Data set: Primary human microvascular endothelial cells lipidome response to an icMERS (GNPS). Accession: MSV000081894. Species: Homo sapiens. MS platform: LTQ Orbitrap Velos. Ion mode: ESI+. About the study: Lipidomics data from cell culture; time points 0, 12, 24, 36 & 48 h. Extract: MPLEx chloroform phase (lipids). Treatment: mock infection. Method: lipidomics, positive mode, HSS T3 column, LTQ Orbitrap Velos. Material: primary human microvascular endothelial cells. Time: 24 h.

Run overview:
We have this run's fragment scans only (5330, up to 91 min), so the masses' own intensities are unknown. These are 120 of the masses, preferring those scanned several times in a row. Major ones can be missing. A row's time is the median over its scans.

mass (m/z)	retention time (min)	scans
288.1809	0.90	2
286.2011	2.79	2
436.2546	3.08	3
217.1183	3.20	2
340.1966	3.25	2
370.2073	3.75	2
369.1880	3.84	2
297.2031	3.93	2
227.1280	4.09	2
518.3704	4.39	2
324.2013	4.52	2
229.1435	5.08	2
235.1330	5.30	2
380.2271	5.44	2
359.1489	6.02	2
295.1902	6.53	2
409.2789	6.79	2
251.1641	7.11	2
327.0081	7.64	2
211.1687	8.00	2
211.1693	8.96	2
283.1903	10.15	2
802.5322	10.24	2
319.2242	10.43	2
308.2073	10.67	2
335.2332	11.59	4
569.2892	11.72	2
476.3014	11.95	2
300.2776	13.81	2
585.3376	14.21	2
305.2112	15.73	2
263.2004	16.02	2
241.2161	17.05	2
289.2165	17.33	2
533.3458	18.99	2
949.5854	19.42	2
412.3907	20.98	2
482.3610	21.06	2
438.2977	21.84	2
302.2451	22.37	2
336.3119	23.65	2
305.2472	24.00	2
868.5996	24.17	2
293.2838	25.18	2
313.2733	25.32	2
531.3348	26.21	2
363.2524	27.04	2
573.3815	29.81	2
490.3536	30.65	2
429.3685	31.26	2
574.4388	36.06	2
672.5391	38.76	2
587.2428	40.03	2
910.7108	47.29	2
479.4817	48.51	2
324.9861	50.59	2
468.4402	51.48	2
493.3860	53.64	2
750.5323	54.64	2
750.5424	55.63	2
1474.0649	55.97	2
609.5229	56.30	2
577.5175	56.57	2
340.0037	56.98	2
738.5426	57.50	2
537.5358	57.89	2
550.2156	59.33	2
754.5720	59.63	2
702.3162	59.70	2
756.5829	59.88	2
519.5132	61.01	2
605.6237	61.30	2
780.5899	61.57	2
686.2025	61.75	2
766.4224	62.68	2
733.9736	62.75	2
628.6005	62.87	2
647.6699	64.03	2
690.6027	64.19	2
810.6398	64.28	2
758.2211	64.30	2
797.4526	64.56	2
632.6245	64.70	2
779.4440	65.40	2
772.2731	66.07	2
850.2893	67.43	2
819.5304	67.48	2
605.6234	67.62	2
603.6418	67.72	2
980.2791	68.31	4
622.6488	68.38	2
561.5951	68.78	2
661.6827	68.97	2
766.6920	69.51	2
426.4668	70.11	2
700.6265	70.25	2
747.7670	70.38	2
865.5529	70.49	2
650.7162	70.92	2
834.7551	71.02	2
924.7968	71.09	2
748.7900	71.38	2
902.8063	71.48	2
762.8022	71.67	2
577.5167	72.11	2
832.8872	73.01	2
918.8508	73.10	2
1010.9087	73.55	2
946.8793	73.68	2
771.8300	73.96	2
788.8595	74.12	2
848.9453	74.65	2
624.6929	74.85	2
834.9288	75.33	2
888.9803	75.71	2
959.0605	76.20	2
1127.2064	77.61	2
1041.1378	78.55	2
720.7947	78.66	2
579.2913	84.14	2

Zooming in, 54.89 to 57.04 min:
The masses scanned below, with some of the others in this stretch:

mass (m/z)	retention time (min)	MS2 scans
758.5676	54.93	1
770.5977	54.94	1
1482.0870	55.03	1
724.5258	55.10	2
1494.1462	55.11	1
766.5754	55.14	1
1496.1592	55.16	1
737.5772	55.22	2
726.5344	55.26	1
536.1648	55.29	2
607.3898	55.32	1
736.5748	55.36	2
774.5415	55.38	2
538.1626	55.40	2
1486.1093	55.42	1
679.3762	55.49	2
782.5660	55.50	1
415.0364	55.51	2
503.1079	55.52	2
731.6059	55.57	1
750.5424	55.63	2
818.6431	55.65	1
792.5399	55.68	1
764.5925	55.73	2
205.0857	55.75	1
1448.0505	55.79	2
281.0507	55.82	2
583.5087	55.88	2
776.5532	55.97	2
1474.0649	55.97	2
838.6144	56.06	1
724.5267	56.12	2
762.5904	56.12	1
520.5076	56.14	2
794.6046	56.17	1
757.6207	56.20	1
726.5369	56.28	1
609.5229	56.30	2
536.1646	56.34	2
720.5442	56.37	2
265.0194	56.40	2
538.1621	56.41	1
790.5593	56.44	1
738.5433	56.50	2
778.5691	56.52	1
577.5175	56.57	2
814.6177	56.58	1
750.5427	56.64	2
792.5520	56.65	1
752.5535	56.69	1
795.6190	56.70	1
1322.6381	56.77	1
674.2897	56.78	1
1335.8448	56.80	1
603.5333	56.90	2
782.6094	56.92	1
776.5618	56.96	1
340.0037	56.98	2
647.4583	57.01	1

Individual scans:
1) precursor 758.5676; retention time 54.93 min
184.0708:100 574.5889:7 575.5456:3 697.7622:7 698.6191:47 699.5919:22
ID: Ion formula C42H81NO8P+; adduct and structure open.

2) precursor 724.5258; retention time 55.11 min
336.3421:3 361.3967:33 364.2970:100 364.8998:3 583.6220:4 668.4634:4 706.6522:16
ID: Probably PE 36:3, C41H76NO8P, as [M+H-H2O]+. (p = 0.70).
Annotated peaks:
- 364.2970: C19H43NO3P+

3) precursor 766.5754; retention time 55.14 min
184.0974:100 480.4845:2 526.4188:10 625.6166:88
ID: Tentative composition C44H81NO7P+. (p = 0.85). Class: Glycerophospholipids. A better scan would help confirm this.
Annotated peaks:
- 625.6166: C43H79NO+•
- 184.0974: C9H14NO3+

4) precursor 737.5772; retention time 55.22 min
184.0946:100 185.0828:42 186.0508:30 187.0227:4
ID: Tentative composition C39H82N2O8P+. A better scan would help confirm this.

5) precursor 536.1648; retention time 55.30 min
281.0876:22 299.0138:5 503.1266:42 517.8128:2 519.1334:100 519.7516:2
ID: Reads as siloxane background ion. A better scan would help confirm this. (p = 0.93)

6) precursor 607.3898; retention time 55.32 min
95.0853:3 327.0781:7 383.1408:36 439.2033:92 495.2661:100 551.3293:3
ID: Likely formula C38H55O4P ([M+H]+, ion C38H56O4P+). (p = 0.87).
Ranked candidates for C38H55O4P [M+H]+:
- CC(C)(C)c1ccc(OP(=O)(Oc2ccc(C(C)(C)C)cc2C(C)(C)C)Oc2ccc(C(C)(C)C)cc2C(C)(C)C)cc1 (in silico): 0.16
- (2-tert-butylphenyl) bis(2,4-ditert-butylphenyl) phosphate, CC(C)(C)c1ccc(OP(=O)(Oc2ccccc2C(C)(C)C)Oc2ccc(C(C)(C)C)cc2C(C)(C)C)c(C(C)(C)C)c1: 0.04
- not listed: 0.80
Annotated peaks:
- 495.2661: C30H40O4P+
- 439.2033: C26H32O4P+
- 383.1408: C22H24O4P+
- 327.0781: C18H16O4P+

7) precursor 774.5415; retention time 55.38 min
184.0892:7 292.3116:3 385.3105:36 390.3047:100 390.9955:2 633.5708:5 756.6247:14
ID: Ion formula C45H77NO7P+; adduct and structure open. A better scan would help confirm this. (p = 0.97).
Annotated peaks:
- 385.3105: C26H41O2+

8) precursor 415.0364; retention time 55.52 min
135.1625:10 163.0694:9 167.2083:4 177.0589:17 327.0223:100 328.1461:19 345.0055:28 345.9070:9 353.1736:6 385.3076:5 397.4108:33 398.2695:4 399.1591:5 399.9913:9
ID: Reads as inorganic or metal-containing ion. A better scan would help confirm this. (p = 0.78)

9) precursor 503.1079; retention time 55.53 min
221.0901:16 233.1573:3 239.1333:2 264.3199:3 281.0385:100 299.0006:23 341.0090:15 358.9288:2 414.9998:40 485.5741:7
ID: Reads as siloxane background ion. A better scan would help confirm this. (p = 0.93)

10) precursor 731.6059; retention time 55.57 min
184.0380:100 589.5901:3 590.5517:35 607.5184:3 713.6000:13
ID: Tentative composition C41H84N2O6P+. A better scan would help confirm this.

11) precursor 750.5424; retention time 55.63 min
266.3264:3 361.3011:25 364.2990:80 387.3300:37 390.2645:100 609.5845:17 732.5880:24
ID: Tentative composition C43H77NO7P+. (p = 0.82).
Annotated peaks:
- 609.5845: C42H75NO+•
- 390.2645: C23H36NO4+
- 364.2990: C26H38N+

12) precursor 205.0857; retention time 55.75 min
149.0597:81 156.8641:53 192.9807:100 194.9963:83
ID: Tentative composition C12H13O3+.

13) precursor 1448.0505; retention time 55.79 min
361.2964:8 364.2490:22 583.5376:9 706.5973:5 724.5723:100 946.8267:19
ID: Ion formula C82H149N2O14P2+; adduct and structure open. Another ion of the same compound would help confirm this. Much of the strong signal is not assigned to this ion.

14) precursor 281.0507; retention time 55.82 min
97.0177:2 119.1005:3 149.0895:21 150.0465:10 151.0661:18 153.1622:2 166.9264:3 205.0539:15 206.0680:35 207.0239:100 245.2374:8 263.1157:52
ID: Tentative composition C13H14ClN2OS+. A better scan would help confirm this. Much of the strong signal is not assigned to this ion.

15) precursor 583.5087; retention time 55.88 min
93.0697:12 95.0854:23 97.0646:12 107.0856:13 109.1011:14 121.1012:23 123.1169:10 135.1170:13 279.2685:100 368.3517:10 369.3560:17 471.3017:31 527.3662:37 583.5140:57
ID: Small ions: 135.1170 C10H15+, 123.1169 C9H15+, 121.1012 C9H13+, 109.1011 C8H13+, 107.0856 C8H11+, 97.0646 C6H9O+, 95.0854 C7H11+, 93.0697 C7H9+.

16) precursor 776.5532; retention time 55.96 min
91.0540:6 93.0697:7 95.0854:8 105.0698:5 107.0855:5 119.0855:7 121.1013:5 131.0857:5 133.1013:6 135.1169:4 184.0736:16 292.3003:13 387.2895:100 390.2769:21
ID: Small ions: 133.1013 C10H13+, 131.0857 C10H11+, 121.1013 C9H13+, 119.0855 C9H11+, 95.0854 C7H11+, 93.0697 C7H9+, 91.0540 C7H7+.

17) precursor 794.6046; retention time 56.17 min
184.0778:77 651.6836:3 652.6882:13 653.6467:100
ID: Likely formula C46H84NO7P ([M+H]+, ion C46H85NO7P+). (p = 0.82)

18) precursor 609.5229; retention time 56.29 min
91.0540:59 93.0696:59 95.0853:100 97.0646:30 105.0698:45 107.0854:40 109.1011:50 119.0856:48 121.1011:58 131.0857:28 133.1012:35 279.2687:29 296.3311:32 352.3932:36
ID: Small ions: 133.1012 C10H13+, 131.0857 C10H11+, 121.1011 C9H13+, 119.0856 C9H11+, 109.1011 C8H13+, 107.0854 C8H11+, 105.0698 C8H9+, 97.0646 C6H9O+, 95.0853 C7H11+, 93.0696 C7H9+, 91.0540 C7H7+.

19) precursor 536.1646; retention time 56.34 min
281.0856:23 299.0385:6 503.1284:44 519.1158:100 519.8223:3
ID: Reads as siloxane background ion. A better scan would help confirm this. (p = 0.93)

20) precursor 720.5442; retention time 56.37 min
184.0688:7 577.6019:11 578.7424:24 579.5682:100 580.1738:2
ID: Tentative composition C39H77NO8P+. What was isolated is the M+2 isotope of that ion.

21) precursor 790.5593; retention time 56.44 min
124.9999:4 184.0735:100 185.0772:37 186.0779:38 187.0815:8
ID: Likely formula C42H80NO10P ([M+H]+, ion C42H81NO10P+). (p = 0.85). Class: Glycerophospholipids. A better scan would help confirm this.
Annotated peaks:
- 184.0735: C5H15NO4P+
- 124.9999: C2H6O4P+

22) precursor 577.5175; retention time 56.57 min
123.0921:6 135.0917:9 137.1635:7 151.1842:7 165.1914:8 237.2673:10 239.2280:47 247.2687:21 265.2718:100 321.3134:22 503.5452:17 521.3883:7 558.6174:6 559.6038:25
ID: Ion formula C37H69O4+; adduct and structure open. A better scan would help confirm this. Much of the strong signal is not assigned to this ion.

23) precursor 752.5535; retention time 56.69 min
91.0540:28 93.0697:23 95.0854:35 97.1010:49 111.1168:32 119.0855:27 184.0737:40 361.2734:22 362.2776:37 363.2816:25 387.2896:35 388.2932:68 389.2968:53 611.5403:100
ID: Small ions: 119.0855 C9H11+, 111.1168 C8H15+, 97.1010 C7H13+, 95.0854 C7H11+, 93.0697 C7H9+, 91.0540 C7H7+.

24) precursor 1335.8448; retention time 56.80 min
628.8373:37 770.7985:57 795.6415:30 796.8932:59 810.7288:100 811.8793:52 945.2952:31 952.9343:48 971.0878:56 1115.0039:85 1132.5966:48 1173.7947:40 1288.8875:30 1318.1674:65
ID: Mass differences fit C6H10O5 to 1173.7947.

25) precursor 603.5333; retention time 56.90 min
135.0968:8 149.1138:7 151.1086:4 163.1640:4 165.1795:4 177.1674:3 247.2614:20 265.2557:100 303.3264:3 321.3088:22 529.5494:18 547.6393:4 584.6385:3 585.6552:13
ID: Ion formula C39H71O4+; adduct and structure open. A better scan would help confirm this. Much of the strong signal is not assigned to this ion.

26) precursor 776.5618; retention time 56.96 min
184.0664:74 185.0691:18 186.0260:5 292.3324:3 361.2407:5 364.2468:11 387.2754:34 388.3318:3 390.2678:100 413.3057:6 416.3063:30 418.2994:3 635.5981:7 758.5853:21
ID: Tentative composition C45H79NO7P+. A better scan would help confirm this.

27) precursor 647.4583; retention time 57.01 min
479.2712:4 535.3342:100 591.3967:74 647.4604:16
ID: [M+H]+ of C42H63O3P, probably Irgafos 168, CC(C)(C)c1ccc(OP(Oc2ccc(C(C)(C)C)cc2C(C)(C)C)Oc2ccc(C(C)(C)C)cc2C(C)(C)C)c(C(C)(C)C)c1. (p = 0.83).
Ranked candidates for C42H63O3P [M+H]+:
- Irgafos 168, CC(C)(C)c1ccc(OP(Oc2ccc(C(C)(C)C)cc2C(C)(C)C)Oc2ccc(C(C)(C)C)cc2C(C)(C)C)c(C(C)(C)C)c1: 0.83
- not listed: 0.17
Annotated peaks:
- 647.4604: precursor
- 591.3967: C38H56O3P+
- 535.3342: C34H48O3P+
- 479.2712: C30H40O3P+

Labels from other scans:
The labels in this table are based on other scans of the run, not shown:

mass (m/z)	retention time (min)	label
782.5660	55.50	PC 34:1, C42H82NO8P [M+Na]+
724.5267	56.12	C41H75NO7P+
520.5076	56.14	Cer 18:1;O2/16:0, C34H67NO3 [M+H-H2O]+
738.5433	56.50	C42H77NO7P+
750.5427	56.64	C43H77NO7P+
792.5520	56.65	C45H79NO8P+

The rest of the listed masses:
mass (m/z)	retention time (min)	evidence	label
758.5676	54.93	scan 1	probably C42H81NO8P+
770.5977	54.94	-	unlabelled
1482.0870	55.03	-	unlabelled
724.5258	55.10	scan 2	likely PE 36:3, C41H76NO8P [M+H-H2O]+
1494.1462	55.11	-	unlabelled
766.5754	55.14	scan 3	tentatively C44H81NO7P+
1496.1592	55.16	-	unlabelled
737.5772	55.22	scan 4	tentatively C39H82N2O8P+
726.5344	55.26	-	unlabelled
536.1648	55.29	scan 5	probably a siloxane background ion
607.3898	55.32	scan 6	probably C38H55O4P [M+H]+
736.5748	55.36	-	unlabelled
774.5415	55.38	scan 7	probably C45H77NO7P+
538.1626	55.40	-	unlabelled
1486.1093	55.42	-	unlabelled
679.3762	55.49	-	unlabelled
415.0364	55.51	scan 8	probably an inorganic or metal-containing ion
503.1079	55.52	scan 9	probably a siloxane background ion
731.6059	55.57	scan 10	tentatively C41H84N2O6P+
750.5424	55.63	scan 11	tentatively C43H77NO7P+
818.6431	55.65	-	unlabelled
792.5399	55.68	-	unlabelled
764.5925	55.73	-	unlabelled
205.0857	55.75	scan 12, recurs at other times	tentatively C12H13O3+ (perhaps background, or a peak's tail)
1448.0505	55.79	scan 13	probably C82H149N2O14P2+ (the spectrum may be mixed)
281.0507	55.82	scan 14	tentatively C13H14ClN2OS+ (the spectrum may be mixed)
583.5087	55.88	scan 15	unlabelled
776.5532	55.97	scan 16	unlabelled
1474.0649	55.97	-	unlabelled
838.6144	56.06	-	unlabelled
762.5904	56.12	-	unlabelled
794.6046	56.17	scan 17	probably C46H84NO7P [M+H]+
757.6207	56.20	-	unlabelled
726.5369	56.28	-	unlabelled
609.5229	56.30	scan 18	unlabelled
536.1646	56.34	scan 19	probably a siloxane background ion
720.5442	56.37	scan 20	perhaps an isotope peak of C39H77NO8P+
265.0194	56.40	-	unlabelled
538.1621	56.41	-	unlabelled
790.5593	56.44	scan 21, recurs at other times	probably C42H80NO10P [M+H]+ (perhaps background, or a peak's tail)
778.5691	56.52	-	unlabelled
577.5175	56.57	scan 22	probably C37H69O4+ (the spectrum may be mixed)
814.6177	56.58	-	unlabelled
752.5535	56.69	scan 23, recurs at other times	unlabelled (perhaps background, or a peak's tail)
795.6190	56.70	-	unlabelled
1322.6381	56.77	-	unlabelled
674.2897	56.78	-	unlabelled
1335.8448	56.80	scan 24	unlabelled
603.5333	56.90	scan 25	probably C39H71O4+ (the spectrum may be mixed)
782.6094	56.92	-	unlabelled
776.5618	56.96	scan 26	tentatively C45H79NO7P+
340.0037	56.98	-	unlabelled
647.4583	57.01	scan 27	likely Irgafos 168, C42H63O3P [M+H]+, usually a lab contaminant